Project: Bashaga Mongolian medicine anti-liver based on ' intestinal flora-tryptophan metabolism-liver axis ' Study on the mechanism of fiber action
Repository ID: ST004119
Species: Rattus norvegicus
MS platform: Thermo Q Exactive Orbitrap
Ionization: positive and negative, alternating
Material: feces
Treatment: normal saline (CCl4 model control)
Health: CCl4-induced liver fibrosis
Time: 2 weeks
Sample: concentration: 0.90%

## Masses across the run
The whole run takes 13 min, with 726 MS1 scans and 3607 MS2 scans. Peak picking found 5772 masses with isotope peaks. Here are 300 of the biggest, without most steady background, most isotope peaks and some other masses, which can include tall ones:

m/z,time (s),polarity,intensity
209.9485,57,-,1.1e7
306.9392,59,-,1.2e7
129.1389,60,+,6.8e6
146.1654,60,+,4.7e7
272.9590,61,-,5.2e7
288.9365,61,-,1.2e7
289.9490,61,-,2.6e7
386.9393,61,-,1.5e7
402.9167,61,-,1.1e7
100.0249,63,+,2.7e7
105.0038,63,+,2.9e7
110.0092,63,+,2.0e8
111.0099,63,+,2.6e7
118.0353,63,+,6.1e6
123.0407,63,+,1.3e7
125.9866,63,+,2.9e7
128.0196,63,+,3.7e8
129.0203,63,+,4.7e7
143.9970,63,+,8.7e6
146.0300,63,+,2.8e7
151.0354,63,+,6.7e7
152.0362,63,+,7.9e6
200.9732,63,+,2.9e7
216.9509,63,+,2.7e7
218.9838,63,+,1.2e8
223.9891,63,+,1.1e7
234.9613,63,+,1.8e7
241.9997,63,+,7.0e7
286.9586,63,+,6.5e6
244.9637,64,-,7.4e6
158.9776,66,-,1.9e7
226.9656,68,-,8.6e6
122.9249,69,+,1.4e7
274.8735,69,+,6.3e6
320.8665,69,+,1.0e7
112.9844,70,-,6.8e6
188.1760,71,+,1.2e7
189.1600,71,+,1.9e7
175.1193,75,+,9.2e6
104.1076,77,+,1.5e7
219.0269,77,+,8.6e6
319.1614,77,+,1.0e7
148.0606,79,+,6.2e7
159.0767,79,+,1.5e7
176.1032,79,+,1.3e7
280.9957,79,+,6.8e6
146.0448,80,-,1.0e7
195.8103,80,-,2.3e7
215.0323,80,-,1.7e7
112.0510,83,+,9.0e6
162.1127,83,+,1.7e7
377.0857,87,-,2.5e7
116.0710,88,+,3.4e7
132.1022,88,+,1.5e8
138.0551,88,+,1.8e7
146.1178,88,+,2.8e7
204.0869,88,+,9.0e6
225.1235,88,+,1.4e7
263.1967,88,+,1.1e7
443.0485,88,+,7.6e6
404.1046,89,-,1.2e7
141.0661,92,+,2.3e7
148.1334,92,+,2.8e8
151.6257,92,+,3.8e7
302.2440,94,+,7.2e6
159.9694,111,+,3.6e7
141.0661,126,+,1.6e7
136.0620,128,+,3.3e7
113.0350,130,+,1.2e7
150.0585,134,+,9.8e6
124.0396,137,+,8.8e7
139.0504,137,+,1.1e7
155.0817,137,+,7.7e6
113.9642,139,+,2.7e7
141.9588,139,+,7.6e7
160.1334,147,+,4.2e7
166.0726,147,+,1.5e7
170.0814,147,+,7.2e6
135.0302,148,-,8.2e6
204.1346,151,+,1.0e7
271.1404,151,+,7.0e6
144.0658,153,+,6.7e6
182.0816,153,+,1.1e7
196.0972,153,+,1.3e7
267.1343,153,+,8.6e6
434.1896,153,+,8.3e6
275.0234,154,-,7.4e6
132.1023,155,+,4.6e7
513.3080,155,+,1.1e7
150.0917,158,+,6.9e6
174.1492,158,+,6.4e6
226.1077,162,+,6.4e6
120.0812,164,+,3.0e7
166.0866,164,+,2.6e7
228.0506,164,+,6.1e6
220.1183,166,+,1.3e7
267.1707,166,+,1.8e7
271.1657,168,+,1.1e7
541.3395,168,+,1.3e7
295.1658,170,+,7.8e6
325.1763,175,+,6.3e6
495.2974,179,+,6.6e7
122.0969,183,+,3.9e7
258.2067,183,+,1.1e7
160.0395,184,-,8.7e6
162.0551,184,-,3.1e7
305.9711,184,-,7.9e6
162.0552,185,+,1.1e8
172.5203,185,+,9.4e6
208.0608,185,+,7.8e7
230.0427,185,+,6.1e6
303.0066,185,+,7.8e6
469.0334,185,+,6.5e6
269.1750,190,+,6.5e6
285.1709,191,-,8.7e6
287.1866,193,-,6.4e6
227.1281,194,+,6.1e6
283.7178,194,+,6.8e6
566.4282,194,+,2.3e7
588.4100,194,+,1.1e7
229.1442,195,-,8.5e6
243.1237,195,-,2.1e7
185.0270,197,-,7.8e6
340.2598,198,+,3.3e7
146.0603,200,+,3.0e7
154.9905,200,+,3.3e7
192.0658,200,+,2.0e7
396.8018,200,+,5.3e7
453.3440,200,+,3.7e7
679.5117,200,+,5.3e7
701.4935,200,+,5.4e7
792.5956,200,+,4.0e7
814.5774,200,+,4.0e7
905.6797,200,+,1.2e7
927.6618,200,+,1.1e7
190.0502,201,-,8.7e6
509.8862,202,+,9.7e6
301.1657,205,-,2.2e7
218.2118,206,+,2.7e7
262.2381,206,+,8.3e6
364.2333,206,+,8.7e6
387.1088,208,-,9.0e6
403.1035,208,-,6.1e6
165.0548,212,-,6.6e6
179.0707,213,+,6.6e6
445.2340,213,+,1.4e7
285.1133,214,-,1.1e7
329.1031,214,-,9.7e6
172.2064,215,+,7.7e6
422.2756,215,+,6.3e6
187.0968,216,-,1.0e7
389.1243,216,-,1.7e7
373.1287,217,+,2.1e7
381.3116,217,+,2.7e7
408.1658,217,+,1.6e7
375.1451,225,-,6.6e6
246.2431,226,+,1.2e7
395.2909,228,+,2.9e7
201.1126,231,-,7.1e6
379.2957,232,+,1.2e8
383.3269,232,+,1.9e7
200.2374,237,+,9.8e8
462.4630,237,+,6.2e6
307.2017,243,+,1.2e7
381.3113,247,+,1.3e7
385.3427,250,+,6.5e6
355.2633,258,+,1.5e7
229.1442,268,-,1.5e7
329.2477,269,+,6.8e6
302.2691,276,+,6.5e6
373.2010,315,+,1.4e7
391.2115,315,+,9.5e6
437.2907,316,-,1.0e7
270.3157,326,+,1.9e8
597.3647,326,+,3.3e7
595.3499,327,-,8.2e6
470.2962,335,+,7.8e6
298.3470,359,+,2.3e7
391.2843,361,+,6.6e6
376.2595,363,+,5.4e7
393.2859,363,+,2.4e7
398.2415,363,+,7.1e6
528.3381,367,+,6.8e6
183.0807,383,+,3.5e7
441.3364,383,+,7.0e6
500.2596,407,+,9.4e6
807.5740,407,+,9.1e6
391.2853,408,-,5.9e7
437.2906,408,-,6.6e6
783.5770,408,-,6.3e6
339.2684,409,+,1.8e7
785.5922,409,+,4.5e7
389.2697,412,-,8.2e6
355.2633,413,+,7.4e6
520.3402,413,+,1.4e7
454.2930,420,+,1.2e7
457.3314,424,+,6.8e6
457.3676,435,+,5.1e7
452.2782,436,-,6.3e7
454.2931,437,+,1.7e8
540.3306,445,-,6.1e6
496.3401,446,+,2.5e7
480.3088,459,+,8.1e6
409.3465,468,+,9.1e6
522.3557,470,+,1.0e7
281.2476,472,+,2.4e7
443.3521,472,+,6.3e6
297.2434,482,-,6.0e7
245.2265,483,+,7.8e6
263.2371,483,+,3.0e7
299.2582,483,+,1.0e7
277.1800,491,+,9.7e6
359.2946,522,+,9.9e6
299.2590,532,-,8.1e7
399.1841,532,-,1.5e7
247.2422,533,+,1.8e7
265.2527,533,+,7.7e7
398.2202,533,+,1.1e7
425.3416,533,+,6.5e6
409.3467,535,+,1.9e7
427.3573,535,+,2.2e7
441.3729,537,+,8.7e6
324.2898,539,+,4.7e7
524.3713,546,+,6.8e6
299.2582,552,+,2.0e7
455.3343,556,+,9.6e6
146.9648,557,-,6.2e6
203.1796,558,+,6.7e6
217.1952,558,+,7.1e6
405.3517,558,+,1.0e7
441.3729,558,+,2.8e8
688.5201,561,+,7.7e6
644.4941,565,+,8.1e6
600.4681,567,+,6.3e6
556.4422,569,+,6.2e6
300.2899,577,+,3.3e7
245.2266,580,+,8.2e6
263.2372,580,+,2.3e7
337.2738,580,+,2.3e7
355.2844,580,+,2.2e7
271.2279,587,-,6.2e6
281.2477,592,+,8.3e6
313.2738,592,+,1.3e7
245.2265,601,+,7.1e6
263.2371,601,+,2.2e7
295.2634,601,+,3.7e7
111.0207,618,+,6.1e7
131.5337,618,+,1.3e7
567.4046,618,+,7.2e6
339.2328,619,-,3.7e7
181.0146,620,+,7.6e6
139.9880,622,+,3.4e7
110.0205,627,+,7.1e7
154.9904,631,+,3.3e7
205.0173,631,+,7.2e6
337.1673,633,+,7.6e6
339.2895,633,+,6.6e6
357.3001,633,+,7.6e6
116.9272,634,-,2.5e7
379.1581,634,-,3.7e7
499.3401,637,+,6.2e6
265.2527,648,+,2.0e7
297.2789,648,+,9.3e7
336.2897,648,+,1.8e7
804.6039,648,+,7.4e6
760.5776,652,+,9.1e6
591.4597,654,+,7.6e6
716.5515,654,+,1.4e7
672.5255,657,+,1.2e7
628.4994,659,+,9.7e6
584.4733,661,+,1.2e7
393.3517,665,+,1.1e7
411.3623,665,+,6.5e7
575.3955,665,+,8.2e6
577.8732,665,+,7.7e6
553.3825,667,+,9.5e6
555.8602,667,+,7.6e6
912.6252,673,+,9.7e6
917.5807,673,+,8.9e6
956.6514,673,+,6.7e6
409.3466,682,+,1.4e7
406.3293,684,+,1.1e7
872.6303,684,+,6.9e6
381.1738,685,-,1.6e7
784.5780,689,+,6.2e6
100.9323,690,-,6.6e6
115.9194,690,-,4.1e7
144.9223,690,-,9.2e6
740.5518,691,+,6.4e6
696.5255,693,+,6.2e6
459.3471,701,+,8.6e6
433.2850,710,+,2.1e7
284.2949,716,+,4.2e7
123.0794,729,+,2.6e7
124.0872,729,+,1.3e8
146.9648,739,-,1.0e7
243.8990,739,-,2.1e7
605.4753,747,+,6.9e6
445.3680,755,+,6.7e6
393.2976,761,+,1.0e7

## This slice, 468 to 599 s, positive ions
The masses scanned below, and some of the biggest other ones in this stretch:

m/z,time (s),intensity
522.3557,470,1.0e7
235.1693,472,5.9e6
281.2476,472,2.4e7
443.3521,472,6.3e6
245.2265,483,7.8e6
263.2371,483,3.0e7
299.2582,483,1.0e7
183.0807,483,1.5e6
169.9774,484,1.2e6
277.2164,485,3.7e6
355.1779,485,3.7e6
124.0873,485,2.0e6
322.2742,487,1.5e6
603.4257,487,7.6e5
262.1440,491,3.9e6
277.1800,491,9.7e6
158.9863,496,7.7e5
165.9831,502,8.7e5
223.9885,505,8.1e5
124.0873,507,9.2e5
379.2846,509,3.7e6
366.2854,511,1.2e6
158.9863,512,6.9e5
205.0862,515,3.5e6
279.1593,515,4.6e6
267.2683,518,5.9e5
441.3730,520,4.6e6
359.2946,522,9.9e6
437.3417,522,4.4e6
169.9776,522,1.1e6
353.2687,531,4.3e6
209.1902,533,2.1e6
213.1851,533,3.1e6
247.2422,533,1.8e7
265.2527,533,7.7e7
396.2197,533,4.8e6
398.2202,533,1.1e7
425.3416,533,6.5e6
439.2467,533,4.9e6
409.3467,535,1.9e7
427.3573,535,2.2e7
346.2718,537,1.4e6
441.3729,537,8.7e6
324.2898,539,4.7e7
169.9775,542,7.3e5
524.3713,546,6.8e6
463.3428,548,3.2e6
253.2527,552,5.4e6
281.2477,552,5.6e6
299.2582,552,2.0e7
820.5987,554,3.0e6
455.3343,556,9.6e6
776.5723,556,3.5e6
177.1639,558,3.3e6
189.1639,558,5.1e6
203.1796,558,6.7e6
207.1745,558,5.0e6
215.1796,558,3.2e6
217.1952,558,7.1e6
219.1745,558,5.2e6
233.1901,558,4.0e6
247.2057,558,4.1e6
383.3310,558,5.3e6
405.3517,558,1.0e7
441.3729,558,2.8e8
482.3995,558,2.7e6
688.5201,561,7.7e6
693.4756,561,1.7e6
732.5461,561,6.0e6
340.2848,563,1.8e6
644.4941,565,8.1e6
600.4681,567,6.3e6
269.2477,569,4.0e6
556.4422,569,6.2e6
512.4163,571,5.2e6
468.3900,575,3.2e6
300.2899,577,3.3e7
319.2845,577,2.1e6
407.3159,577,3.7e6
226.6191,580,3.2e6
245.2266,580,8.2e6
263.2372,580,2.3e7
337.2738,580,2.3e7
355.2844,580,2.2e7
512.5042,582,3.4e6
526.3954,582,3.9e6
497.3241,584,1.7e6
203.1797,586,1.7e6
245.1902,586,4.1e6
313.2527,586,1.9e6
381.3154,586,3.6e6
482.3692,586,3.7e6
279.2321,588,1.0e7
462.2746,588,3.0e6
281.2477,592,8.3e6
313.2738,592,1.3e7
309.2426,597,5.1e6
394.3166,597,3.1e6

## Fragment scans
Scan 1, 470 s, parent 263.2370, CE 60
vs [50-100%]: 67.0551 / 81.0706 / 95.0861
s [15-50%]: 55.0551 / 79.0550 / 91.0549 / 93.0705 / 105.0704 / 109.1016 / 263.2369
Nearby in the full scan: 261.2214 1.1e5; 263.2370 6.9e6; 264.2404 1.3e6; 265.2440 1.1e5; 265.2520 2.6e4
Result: Ion formula C18H31O+; adduct and structure open. (p = 1.00). Class: Fatty Acyls.
Peak assignments: m/z 263.2369 C18H31O+ (precursor); m/z 109.1016 C8H13+ (C10H18O lost); m/z 105.0704 C8H9+ (C10H22O lost); m/z 95.0861 C7H11+ (C11H20O lost); m/z 93.0705 C7H9+ (C11H22O lost); m/z 91.0549 C7H7+ (C11H24O lost); m/z 81.0706 C6H9+ (C12H22O lost); m/z 79.0550 C6H7+ (C12H24O lost); m/z 67.0551 C5H7+ (C13H24O lost); m/z 55.0551 C4H7+

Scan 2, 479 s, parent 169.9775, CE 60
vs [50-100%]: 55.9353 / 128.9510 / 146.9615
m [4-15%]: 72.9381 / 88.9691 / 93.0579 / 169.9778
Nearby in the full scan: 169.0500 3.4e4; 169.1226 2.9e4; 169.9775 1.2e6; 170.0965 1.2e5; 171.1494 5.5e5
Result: Likely inorganic or metal-containing ion. (p = 0.80)

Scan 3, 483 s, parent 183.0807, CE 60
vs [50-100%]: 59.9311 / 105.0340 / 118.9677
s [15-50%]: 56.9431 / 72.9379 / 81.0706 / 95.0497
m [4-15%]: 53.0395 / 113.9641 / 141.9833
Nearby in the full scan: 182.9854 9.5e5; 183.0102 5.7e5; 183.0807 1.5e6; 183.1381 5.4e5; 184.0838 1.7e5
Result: [M+H]+ of C13H10O, probably Benzophenone, O=C(c1ccccc1)c1ccccc1. The spectrum may be mixed.

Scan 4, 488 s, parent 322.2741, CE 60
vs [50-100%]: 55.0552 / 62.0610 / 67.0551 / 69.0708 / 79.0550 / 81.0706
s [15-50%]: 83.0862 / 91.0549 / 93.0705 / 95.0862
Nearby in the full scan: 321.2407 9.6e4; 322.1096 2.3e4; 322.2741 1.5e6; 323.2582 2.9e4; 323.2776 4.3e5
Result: Lipid: NAE 18:3 (C20H35NO2, [M+H]+).
Peak assignments: m/z 95.0862 C7H11+; m/z 93.0705 C7H9+; m/z 91.0549 C7H7+; m/z 83.0862 C6H11+; m/z 81.0706 C6H9+; m/z 79.0550 C6H7+; m/z 69.0708 C5H9+; m/z 67.0551 C5H7+; m/z 62.0610 C2H8NO+; m/z 55.0552 C4H7+

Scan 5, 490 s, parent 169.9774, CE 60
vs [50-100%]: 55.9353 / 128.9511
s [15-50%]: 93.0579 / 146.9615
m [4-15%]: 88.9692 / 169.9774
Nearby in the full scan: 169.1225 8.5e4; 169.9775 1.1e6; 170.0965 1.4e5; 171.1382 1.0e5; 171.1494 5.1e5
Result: Likely inorganic or metal-containing ion. (p = 0.80)

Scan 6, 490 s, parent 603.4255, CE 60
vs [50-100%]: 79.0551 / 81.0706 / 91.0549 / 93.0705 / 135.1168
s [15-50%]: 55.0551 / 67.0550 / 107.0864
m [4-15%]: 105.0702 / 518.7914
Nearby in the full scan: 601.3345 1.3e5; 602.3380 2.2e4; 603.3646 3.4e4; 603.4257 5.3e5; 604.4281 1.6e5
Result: Ion formula probably C36H59O7+. (p = 0.76).
Peak assignments: m/z 135.1168 C10H15+; m/z 107.0864 C8H11+; m/z 105.0702 C8H9+; m/z 93.0705 C7H9+; m/z 91.0549 C7H7+; m/z 81.0706 C6H9+; m/z 79.0551 C6H7+; m/z 67.0550 C5H7+; m/z 55.0551 C4H7+

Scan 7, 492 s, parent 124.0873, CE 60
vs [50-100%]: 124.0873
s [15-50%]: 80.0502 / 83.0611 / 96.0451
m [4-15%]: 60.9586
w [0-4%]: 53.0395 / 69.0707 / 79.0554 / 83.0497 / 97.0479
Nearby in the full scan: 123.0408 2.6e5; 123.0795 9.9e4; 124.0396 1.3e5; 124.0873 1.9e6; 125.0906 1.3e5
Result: Ion formula C6H10N3+; adduct and structure open. This scan alone may not settle the call.

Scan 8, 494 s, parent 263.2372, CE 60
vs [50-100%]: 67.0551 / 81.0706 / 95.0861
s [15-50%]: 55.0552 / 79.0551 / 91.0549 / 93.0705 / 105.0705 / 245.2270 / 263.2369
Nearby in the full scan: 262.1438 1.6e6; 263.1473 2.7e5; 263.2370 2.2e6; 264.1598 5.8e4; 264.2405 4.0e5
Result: Ion formula C18H31O+; adduct and structure open. (p = 1.00). Class: Fatty Acyls.
Peak assignments: m/z 263.2369 C18H31O+ (precursor); m/z 245.2270 C18H29+ (H2O lost); m/z 105.0705 C8H9+ (C10H22O lost); m/z 95.0861 C7H11+ (C11H20O lost); m/z 93.0705 C7H9+ (C11H22O lost); m/z 91.0549 C7H7+ (C11H24O lost); m/z 81.0706 C6H9+ (C12H22O lost); m/z 79.0551 C6H7+ (C12H24O lost); m/z 67.0551 C5H7+ (C13H24O lost); m/z 55.0552 C4H7+

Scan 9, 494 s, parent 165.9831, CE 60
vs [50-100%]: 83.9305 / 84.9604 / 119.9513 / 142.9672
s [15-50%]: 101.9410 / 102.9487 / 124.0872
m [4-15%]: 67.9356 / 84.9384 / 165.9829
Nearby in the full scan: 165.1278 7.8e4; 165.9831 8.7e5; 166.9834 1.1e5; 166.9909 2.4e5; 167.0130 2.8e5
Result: Likely inorganic or metal-containing ion. (p = 0.80)

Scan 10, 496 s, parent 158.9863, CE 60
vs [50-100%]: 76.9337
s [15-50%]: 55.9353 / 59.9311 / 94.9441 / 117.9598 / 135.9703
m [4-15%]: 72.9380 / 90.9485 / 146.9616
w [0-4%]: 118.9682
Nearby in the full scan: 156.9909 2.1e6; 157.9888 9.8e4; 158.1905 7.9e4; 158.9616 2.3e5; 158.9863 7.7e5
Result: Likely inorganic or metal-containing ion. (p = 0.80)

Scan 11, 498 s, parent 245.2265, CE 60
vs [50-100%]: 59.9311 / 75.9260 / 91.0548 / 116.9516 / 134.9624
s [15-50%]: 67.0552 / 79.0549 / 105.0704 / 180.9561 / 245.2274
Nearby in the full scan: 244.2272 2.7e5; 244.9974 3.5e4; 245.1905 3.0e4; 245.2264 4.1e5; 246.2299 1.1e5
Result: Appears at about the same time as scan 8, which has this ion among its fragments, so it may be a piece broken off in the ion source. Without that clue: Ion formula probably C18H29+. Much of the strong signal is not assigned to this ion.

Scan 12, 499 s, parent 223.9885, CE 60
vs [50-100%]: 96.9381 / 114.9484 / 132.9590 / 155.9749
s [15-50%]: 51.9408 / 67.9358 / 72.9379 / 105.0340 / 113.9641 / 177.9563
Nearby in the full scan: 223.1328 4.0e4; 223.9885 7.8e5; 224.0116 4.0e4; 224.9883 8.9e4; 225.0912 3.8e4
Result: Likely inorganic or metal-containing ion. (p = 0.80)

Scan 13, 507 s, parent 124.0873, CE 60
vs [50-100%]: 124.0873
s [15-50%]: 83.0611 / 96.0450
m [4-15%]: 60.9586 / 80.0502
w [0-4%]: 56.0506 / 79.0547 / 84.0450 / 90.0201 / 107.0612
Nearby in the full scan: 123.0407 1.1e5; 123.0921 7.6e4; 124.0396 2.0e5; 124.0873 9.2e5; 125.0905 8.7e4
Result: Ion formula C6H10N3+; adduct and structure open. This scan alone may not settle the call. (p = 0.98).
Peak assignments: m/z 124.0873 C6H10N3+ (precursor); m/z 107.0612 C6H7N2+ (NH3 lost); m/z 83.0611 C4H7N2+ (C2H3N lost); m/z 80.0502 C5H6N+ (CH4N2 lost); m/z 56.0506 C3H6N+ (C3H4N2 lost)

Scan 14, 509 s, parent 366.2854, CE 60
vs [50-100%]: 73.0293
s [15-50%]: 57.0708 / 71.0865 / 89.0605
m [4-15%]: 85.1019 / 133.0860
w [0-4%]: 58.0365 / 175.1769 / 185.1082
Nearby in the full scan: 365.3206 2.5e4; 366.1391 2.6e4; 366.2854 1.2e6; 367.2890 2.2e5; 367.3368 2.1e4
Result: Ion C18H40NO6+, likely [M+NH4]+ of C18H36O6; structure open. (p = 0.95).
Peak assignments: m/z 133.0860 C6H13O3+; m/z 89.0605 C4H9O2+; m/z 85.1019 C6H13+; m/z 73.0293 C3H5O2+; m/z 71.0865 C5H11+; m/z 57.0708 C4H9+

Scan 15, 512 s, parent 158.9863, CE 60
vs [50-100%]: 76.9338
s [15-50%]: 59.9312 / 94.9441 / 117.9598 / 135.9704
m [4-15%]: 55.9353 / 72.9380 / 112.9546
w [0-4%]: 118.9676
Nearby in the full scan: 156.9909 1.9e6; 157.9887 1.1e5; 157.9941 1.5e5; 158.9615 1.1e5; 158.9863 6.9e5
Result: Likely inorganic or metal-containing ion. (p = 0.80)

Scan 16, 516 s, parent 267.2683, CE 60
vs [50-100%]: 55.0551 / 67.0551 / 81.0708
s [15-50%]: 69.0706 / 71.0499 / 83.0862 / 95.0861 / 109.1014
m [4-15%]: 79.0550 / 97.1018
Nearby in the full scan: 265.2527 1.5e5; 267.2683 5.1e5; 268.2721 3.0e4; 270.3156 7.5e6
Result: Ion C18H35O+, likely [M+H]+ of C18H34O; structure open. (p = 0.93).
Peak assignments: m/z 109.1014 C8H13+ (C10H22O lost); m/z 97.1018 C7H13+ (C11H22O lost); m/z 95.0861 C7H11+ (C11H24O lost); m/z 83.0862 C6H11+ (C12H24O lost); m/z 81.0708 C6H9+ (C12H26O lost); m/z 79.0550 C6H7+; m/z 71.0499 C4H7O+ (C14H28 lost); m/z 69.0706 C5H9+ (C13H26O lost); m/z 67.0551 C5H7+; m/z 55.0551 C4H7+

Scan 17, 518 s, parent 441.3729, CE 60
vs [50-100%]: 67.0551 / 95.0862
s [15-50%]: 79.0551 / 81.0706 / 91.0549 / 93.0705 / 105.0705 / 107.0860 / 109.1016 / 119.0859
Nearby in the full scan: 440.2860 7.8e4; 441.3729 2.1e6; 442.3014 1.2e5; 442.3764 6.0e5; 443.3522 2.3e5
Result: Ion C30H49O2+, likely [M+H]+ of C30H48O2; structure open. (p = 0.81). Class: Prenol lipids.
Candidates for C30H48O2 [M+H]+, with the chance of each: Soyaspongenol C, CC1(C)C=CC2(C)CCC3(C)C(=CCC4C5(C)CCC(O)C(C)(CO)C5CCC43C)C2C1 8%; betulone, C=C(C)C1CCC2(CO)CCC3(C)C(CCC4C5(C)CCC(=O)C(C)(C)C5CCC43C)C12 8%; allobetulone, CC1(C)CCC23CCC4(C)C(CCC5C6(C)CCC(=O)C(C)(C)C6CCC54C)C2C1OC3 6%; none of these 78%
Peak assignments: m/z 119.0859 C9H11+; m/z 109.1016 C8H13+; m/z 107.0860 C8H11+; m/z 105.0705 C8H9+; m/z 95.0862 C7H11+; m/z 93.0705 C7H9+; m/z 91.0549 C7H7+; m/z 81.0706 C6H9+; m/z 79.0551 C6H7+; m/z 67.0551 C5H7+

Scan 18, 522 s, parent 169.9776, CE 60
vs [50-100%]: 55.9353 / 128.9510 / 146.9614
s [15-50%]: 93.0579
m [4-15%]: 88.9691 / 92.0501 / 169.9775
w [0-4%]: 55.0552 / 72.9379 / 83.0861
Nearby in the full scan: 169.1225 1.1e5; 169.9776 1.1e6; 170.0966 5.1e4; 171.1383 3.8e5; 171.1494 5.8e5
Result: Likely inorganic or metal-containing ion. (p = 0.80)

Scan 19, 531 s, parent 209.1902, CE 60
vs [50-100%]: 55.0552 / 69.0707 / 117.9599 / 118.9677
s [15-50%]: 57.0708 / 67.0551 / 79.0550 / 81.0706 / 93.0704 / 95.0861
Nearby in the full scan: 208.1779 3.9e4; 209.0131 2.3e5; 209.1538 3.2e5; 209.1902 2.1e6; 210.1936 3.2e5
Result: Ion formula C14H25O+; adduct and structure open. (p = 1.00).
Peak assignments: m/z 95.0861 C7H11+ (C7H14O lost); m/z 93.0704 C7H9+ (C7H16O lost); m/z 81.0706 C6H9+ (C8H16O lost); m/z 79.0550 C6H7+ (C8H18O lost); m/z 69.0707 C5H9+ (C9H16O lost); m/z 67.0551 C5H7+ (C9H18O lost); m/z 57.0708 C4H9+ (C10H16O lost); m/z 55.0552 C4H7+ (C10H18O lost)

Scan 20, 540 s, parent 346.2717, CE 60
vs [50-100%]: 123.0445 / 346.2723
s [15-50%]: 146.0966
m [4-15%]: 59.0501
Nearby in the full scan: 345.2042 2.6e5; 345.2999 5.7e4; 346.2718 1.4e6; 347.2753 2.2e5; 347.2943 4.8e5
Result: Lipid NAE 18:2 (C20H37NO2, [M+Na]+); chains and positions are not fixed. Another ion of the same compound would help confirm this. (p = 0.92).
Peak assignments: m/z 346.2723 C20H37NNaO2+ (precursor); m/z 146.0966 C10H12N+; m/z 123.0445 C7H7O2+; m/z 59.0501 C3H7O+

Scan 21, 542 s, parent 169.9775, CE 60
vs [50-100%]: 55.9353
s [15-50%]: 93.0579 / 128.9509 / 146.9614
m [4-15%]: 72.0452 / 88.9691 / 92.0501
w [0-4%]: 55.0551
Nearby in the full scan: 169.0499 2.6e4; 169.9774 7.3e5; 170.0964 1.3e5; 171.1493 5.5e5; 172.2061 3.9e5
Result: Likely inorganic or metal-containing ion. (p = 0.80)

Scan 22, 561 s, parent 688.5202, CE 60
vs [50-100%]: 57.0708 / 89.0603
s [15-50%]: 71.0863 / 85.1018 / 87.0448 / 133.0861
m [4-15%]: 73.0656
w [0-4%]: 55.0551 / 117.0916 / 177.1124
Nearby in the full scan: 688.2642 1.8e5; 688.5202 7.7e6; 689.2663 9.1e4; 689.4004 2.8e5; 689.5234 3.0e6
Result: [M+NH4]+ of C34H70O12; a weak lead is CCCCCCCCCCCCOCCOCCOCCOCCOCCOCCOCCOCCOCCOCCOCCO or something close to it. (p = 0.57). Class: Organooxygen compounds.
Peak assignments: m/z 133.0861 C6H13O3+; m/z 89.0603 C4H9O2+; m/z 87.0448 C4H7O2+; m/z 85.1018 C6H13+; m/z 73.0656 C4H9O+; m/z 71.0863 C5H11+; m/z 57.0708 C4H9+

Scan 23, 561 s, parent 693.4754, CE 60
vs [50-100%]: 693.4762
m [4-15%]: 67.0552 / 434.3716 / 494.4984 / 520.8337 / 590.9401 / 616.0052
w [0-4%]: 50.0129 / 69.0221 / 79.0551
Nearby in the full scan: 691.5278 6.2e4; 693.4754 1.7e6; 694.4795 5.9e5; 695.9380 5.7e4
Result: Appears at about the same time as scan 22, and the two masses fit one molecule, C34H70O12, as [M+NH4]+ there and [M+Na]+ here. The ion is then C34H70NaO12+.

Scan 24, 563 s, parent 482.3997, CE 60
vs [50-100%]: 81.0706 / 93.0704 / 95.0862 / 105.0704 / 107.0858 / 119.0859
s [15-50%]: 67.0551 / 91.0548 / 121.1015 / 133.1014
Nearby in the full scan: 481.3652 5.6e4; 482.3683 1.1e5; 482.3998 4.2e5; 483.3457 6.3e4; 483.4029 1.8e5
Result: Ion formula C32H52NO2+; adduct and structure open. Another ion of the same compound would help confirm this. (p = 0.95).
Peak assignments: m/z 133.1014 C10H13+; m/z 121.1015 C9H13+; m/z 119.0859 C9H11+; m/z 107.0858 C8H11+; m/z 105.0704 C8H9+; m/z 95.0862 C7H11+; m/z 93.0704 C7H9+; m/z 91.0548 C7H7+; m/z 81.0706 C6H9+; m/z 67.0551 C5H7+

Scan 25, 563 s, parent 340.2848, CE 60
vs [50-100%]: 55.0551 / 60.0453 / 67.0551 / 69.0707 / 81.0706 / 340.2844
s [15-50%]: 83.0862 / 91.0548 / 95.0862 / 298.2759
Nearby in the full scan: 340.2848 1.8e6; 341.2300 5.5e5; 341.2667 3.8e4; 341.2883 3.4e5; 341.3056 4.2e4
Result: Ion formula C20H38NO3+; adduct and structure open. (p = 0.99).
Peak assignments: m/z 340.2844 C20H38NO3+ (precursor); m/z 298.2759 C18H36NO2+ (C2H2O lost); m/z 95.0862 C7H11+; m/z 91.0548 C7H7+; m/z 83.0862 C6H11+; m/z 81.0706 C6H9+; m/z 69.0707 C5H9+; m/z 67.0551 C5H7+; m/z 60.0453 C2H6NO+; m/z 55.0551 C4H7+

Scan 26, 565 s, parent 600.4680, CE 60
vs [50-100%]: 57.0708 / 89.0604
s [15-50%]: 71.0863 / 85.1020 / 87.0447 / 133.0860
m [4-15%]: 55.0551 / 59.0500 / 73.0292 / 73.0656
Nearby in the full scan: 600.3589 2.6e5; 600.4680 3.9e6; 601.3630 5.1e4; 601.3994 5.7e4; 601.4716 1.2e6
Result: Polidocanol, CCCCCCCCCCCCOCCOCCOCCOCCOCCOCCOCCOCCOCCO or a close isomer (C30H62O10, [M+NH4]+). (p = 0.93). Class: Organooxygen compounds.
Peak assignments: m/z 133.0860 C6H13O3+; m/z 89.0604 C4H9O2+; m/z 87.0447 C4H7O2+; m/z 85.1020 C6H13+; m/z 73.0656 C4H9O+; m/z 73.0292 C3H5O2+; m/z 71.0863 C5H11+; m/z 59.0500 C3H7O+; m/z 57.0708 C4H9+; m/z 55.0551 C4H7+

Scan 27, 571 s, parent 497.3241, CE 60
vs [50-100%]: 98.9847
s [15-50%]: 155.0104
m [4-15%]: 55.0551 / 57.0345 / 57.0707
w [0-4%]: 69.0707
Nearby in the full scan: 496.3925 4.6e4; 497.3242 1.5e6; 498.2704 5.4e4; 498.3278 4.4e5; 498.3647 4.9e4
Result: Lipid LPG O-18:1 (C24H49O8P, [M+H]+); chains and positions are not fixed. (p = 0.91).
Peak assignments: m/z 155.0104 C3H8O5P+; m/z 98.9847 H4O4P+; m/z 57.0707 C4H9+; m/z 57.0345 C3H5O+; m/z 55.0551 C4H7+

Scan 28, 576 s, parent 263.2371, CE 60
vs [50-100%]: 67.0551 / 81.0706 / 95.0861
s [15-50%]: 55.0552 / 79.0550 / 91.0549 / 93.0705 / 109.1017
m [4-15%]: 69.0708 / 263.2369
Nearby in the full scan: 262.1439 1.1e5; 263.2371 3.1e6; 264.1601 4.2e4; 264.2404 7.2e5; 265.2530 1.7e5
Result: Ion formula C18H31O+; adduct and structure open. (p = 1.00). Class: Fatty Acyls. Possibly formed in the source.
Peak assignments: m/z 263.2369 C18H31O+ (precursor); m/z 109.1017 C8H13+ (C10H18O lost); m/z 95.0861 C7H11+ (C11H20O lost); m/z 93.0705 C7H9+ (C11H22O lost); m/z 91.0549 C7H7+ (C11H24O lost); m/z 81.0706 C6H9+ (C12H22O lost); m/z 79.0550 C6H7+ (C12H24O lost); m/z 69.0708 C5H9+ (C13H22O lost); m/z 67.0551 C5H7+ (C13H24O lost); m/z 55.0552 C4H7+

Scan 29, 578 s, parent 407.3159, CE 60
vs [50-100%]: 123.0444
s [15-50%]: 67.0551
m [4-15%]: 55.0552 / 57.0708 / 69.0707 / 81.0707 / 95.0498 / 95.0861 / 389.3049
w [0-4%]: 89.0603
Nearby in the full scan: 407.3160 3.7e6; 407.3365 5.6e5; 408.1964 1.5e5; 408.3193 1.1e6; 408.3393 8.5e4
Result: Ion C25H43O4+, likely [M+H]+ of C25H42O4; structure open. (p = 0.95). Class: Fatty Acyls.
Peak assignments: m/z 123.0444 C7H7O2+; m/z 95.0861 C7H11+; m/z 95.0498 C6H7O+; m/z 81.0707 C6H9+; m/z 69.0707 C5H9+; m/z 67.0551 C5H7+; m/z 57.0708 C4H9+; m/z 55.0552 C4H7+

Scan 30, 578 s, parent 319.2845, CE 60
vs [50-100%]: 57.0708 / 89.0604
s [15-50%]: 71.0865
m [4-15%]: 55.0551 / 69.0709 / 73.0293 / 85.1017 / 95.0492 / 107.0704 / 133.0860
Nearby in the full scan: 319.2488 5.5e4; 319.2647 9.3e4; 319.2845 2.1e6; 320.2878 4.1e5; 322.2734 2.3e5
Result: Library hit: Triethylene Glycol Monododecyl Ether; C18H38O4; [M+H]+; CCCCCCCCCCCCOCCOCCOCCO. Branching and double-bond position are not determined by this spectrum.
Peak assignments: m/z 85.1017 C6H13+; m/z 71.0865 C5H11+; m/z 69.0709 C5H9+; m/z 57.0708 C4H9+

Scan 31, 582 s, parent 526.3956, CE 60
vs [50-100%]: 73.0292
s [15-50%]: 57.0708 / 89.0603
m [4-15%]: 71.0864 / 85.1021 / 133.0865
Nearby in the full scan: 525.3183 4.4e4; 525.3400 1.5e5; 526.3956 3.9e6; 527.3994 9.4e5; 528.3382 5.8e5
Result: Ion C26H56NO9+, likely [M+NH4]+ of C26H52O9; structure open. (p = 0.94). Class: Carboxylic acids and derivatives.
Candidates for C26H52O9 [M+NH4]+, with the chance of each: CCCCCCCCCCCOCCOCCOCCOCCOCCOCCOCCOC=O (in silico) 9%; CCCCCCCCCCCC(=O)OCCOCCOCCOCCOCCOCCOCCO 6%; none of these 85%
Peak assignments: m/z 133.0865 C6H13O3+; m/z 89.0603 C4H9O2+; m/z 85.1021 C6H13+; m/z 73.0292 C3H5O2+; m/z 71.0864 C5H11+; m/z 57.0708 C4H9+

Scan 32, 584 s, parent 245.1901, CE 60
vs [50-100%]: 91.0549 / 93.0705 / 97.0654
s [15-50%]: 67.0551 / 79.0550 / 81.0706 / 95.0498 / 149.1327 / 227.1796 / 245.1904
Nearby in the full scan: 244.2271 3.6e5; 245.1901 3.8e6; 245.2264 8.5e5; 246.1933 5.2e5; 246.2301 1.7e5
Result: Ion formula C17H25O+; adduct and structure open. (p = 0.99).
Peak assignments: m/z 245.1904 C17H25O+ (precursor); m/z 149.1327 C11H17+ (C6H8O lost); m/z 97.0654 C6H9O+ (C11H16 lost); m/z 95.0498 C6H7O+ (C11H18 lost); m/z 93.0705 C7H9+ (C10H16O lost); m/z 91.0549 C7H7+ (C10H18O lost); m/z 81.0706 C6H9+ (C11H16O lost); m/z 79.0550 C6H7+ (C11H18O lost); m/z 67.0551 C5H7+ (C12H18O lost)

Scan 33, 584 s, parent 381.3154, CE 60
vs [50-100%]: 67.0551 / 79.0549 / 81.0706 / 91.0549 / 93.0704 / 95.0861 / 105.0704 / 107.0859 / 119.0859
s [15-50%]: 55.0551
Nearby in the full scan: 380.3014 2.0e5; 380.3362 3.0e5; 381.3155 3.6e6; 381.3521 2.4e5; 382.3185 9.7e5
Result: Ion formula C27H41O+; adduct and structure open. (p = 0.99).
Peak assignments: m/z 119.0859 C9H11+; m/z 107.0859 C8H11+; m/z 105.0704 C8H9+; m/z 95.0861 C7H11+; m/z 93.0704 C7H9+; m/z 91.0549 C7H7+; m/z 81.0706 C6H9+; m/z 79.0549 C6H7+; m/z 67.0551 C5H7+; m/z 55.0551 C4H7+

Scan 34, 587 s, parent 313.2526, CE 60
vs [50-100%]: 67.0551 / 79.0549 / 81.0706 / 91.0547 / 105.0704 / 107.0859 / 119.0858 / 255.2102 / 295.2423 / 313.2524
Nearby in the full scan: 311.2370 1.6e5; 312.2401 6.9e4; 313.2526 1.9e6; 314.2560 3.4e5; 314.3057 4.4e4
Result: Ion formula C22H33O+; adduct and structure open. (p = 0.98).
Peak assignments: m/z 313.2524 C22H33O+ (precursor); m/z 119.0858 C9H11+ (C13H22O lost); m/z 107.0859 C8H11+; m/z 105.0704 C8H9+; m/z 91.0547 C7H7+; m/z 81.0706 C6H9+; m/z 79.0549 C6H7+; m/z 67.0551 C5H7+

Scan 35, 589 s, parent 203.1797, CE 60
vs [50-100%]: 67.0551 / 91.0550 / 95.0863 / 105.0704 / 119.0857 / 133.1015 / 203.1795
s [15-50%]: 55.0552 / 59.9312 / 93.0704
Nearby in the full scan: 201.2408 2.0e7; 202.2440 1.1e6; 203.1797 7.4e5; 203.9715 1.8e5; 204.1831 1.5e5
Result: Ion formula C15H23+; adduct and structure open. (p = 1.00).
Peak assignments: m/z 203.1795 C15H23+ (precursor); m/z 133.1015 C10H13+ (C5H10 lost); m/z 119.0857 C9H11+ (C6H12 lost); m/z 105.0704 C8H9+ (C7H14 lost); m/z 95.0863 C7H11+ (C8H12 lost); m/z 93.0704 C7H9+ (C8H14 lost); m/z 91.0550 C7H7+ (C8H16 lost); m/z 67.0551 C5H7+ (C10H16 lost); m/z 55.0552 C4H7+ (C11H16 lost)

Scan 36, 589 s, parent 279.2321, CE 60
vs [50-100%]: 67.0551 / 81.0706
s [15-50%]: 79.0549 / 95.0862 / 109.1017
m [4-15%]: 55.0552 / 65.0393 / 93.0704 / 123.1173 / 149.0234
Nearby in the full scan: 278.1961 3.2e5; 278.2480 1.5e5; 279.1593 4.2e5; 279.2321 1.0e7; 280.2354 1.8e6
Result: Ion formula C18H31O2+; adduct and structure open. (p = 1.00). Class: Fatty Acyls.
Peak assignments: m/z 123.1173 C9H15+ (C9H16O2 lost); m/z 109.1017 C8H13+ (C10H18O2 lost); m/z 95.0862 C7H11+ (C11H20O2 lost); m/z 93.0704 C7H9+ (C11H22O2 lost); m/z 81.0706 C6H9+ (C12H22O2 lost); m/z 79.0549 C6H7+; m/z 67.0551 C5H7+; m/z 65.0393 C5H5+; m/z 55.0552 C4H7+

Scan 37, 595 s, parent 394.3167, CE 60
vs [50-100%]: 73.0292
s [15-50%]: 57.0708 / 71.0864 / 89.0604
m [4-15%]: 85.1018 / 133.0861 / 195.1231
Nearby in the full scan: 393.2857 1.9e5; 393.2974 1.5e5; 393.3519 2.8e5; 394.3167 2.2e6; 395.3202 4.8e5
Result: Ion C20H44NO6+, likely [M+NH4]+ of C20H40O6; structure open. (p = 0.93). Class: Carboxylic acids and derivatives.
Peak assignments: m/z 195.1231 C8H19O5+ (C12H25NO lost); m/z 133.0861 C6H13O3+; m/z 89.0604 C4H9O2+; m/z 85.1018 C6H13+; m/z 73.0292 C3H5O2+; m/z 71.0864 C5H11+; m/z 57.0708 C4H9+

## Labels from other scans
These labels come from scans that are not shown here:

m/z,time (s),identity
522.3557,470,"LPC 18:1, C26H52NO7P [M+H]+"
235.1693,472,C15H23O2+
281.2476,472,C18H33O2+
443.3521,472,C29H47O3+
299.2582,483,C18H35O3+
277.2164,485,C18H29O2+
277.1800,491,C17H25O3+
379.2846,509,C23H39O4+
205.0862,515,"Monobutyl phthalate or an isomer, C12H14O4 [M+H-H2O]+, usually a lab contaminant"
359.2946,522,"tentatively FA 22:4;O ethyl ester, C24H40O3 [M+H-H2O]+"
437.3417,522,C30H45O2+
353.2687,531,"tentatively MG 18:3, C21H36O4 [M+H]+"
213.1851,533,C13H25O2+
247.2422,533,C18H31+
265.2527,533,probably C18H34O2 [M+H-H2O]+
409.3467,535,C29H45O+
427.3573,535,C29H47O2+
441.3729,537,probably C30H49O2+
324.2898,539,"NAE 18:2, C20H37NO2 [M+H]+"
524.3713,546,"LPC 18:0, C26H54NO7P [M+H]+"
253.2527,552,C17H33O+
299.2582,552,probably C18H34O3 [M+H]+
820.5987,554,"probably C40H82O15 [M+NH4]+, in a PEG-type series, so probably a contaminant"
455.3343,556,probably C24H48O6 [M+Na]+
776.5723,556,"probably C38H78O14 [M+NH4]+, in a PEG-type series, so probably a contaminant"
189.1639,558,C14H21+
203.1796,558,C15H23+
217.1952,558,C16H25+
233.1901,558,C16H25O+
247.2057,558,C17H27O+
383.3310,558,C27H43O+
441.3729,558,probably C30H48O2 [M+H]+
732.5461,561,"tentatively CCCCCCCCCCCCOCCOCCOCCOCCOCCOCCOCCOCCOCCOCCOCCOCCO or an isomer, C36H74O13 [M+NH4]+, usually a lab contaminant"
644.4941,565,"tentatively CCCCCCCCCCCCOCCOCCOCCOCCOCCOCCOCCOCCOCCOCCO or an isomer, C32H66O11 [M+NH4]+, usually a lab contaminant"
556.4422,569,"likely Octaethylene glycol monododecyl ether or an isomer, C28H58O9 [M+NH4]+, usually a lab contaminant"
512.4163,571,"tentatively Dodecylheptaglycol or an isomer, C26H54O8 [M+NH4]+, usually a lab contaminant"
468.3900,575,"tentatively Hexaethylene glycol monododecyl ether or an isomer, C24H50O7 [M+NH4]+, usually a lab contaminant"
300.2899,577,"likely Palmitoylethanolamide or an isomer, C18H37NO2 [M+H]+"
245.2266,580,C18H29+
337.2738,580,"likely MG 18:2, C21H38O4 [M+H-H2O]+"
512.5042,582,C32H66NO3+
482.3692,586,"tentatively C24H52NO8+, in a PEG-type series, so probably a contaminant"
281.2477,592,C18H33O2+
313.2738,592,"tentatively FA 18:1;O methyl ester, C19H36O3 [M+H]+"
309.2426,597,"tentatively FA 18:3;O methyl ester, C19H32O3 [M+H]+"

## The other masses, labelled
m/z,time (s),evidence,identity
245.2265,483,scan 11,tentatively C18H29+ (the spectrum may be mixed)
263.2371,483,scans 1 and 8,C18H31O+
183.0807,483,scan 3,"likely Benzophenone, C13H10O [M+H]+ (the spectrum may be mixed), usually a lab contaminant"
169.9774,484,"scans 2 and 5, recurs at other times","probably an inorganic or metal-containing ion (perhaps background, or a peak's tail)"
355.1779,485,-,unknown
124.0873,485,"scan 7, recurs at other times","probably C6H10N3+ (perhaps background, or a peak's tail)"
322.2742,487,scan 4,"NAE 18:3, C20H35NO2 [M+H]+"
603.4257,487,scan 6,tentatively C36H59O7+
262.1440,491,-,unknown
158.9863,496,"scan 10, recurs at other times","probably an inorganic or metal-containing ion (perhaps background, or a peak's tail)"
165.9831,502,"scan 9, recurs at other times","probably an inorganic or metal-containing ion (perhaps background, or a peak's tail)"
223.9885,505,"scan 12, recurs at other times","probably an inorganic or metal-containing ion (perhaps background, or a peak's tail)"
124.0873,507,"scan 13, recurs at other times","probably C6H10N3+ (perhaps background, or a peak's tail)"
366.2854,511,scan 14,probably C18H36O6 [M+NH4]+
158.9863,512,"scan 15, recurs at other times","probably an inorganic or metal-containing ion (perhaps background, or a peak's tail)"
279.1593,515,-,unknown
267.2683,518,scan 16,probably C18H34O [M+H]+
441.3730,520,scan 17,probably C30H48O2 [M+H]+
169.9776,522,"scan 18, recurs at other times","probably an inorganic or metal-containing ion (perhaps background, or a peak's tail)"
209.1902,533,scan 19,C14H25O+
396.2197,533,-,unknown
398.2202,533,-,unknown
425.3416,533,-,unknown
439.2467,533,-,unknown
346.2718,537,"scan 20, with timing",probably [M+Na]+ of the molecule that gives 324.2898 (NAE 18:2)
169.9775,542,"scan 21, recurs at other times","probably an inorganic or metal-containing ion (perhaps background, or a peak's tail)"
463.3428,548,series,"probably a PEG-type polymer or detergent, one of a series 44.026 Da apart in neutral mass"
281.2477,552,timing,probably [M+H-H2O]+ of the molecule that gives 299.2582 (C18H34O3)
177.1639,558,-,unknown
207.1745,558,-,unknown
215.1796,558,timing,probably [M+H-H2O]+ of the molecule that gives 233.1901 (C16H24O)
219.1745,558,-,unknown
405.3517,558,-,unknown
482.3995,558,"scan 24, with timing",probably [2M+NH4]+ of the molecule that gives 233.1901 (C16H24O)
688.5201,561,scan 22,"tentatively CCCCCCCCCCCCOCCOCCOCCOCCOCCOCCOCCOCCOCCOCCOCCO or an isomer, C34H70O12 [M+NH4]+, usually a lab contaminant"
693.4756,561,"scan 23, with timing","probably [M+Na]+ of the molecule that gives 688.5201 (C34H70O12), usually a lab contaminant"
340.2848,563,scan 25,C20H38NO3+
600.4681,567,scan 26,"Polidocanol or an isomer, C30H62O10 [M+NH4]+, usually a lab contaminant"
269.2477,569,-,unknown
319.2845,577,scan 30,"putatively Triethylene Glycol Monododecyl Ether or an isomer, C18H38O4 [M+H]+, usually a lab contaminant"
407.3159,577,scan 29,probably C25H42O4 [M+H]+
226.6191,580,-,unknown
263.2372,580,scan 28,C18H31O+
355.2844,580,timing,probably [M+H]+ of the molecule that gives 337.2738 (likely MG 18:2)
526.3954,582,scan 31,"probably C26H52O9 [M+NH4]+, in a PEG-type series, so probably a contaminant"
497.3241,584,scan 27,"LPG O-18:1, C24H49O8P [M+H]+"
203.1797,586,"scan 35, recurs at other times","C15H23+ (perhaps background, or a peak's tail)"
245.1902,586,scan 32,C17H25O+
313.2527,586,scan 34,C22H33O+
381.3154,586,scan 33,C27H41O+
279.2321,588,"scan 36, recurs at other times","C18H31O2+ (perhaps background, or a peak's tail)"
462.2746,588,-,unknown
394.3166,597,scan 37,"probably C20H40O6 [M+NH4]+, in a PEG-type series, so probably a contaminant"

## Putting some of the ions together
- At 539 s, 2 masses probably come from one molecule, NAE 18:2 (C20H37NO2): 324.2898 [M+H]+ and 346.2718 [M+Na]+.
- At 552 s, 2 masses probably come from one molecule, C18H34O3: 299.2582 [M+H]+ and 281.2477 [M+H-H2O]+.
- At 558 s, 3 masses probably come from one molecule, C16H24O: 233.1901 [M+H]+, 215.1796 [M+H-H2O]+ and 482.3995 [2M+NH4]+.
- At 561 s, 2 masses probably come from one molecule, tentatively CCCCCCCCCCCCOCCOCCOCCOCCOCCOCCOCCOCCOCCOCCOCCO or an isomer (C34H70O12), usually a lab contaminant: 688.5201 [M+NH4]+ and 693.4756 [M+Na]+.
- At 580 s, 2 masses probably come from one molecule, likely MG 18:2 (C21H38O4): 337.2738 [M+H-H2O]+ and 355.2844 [M+H]+.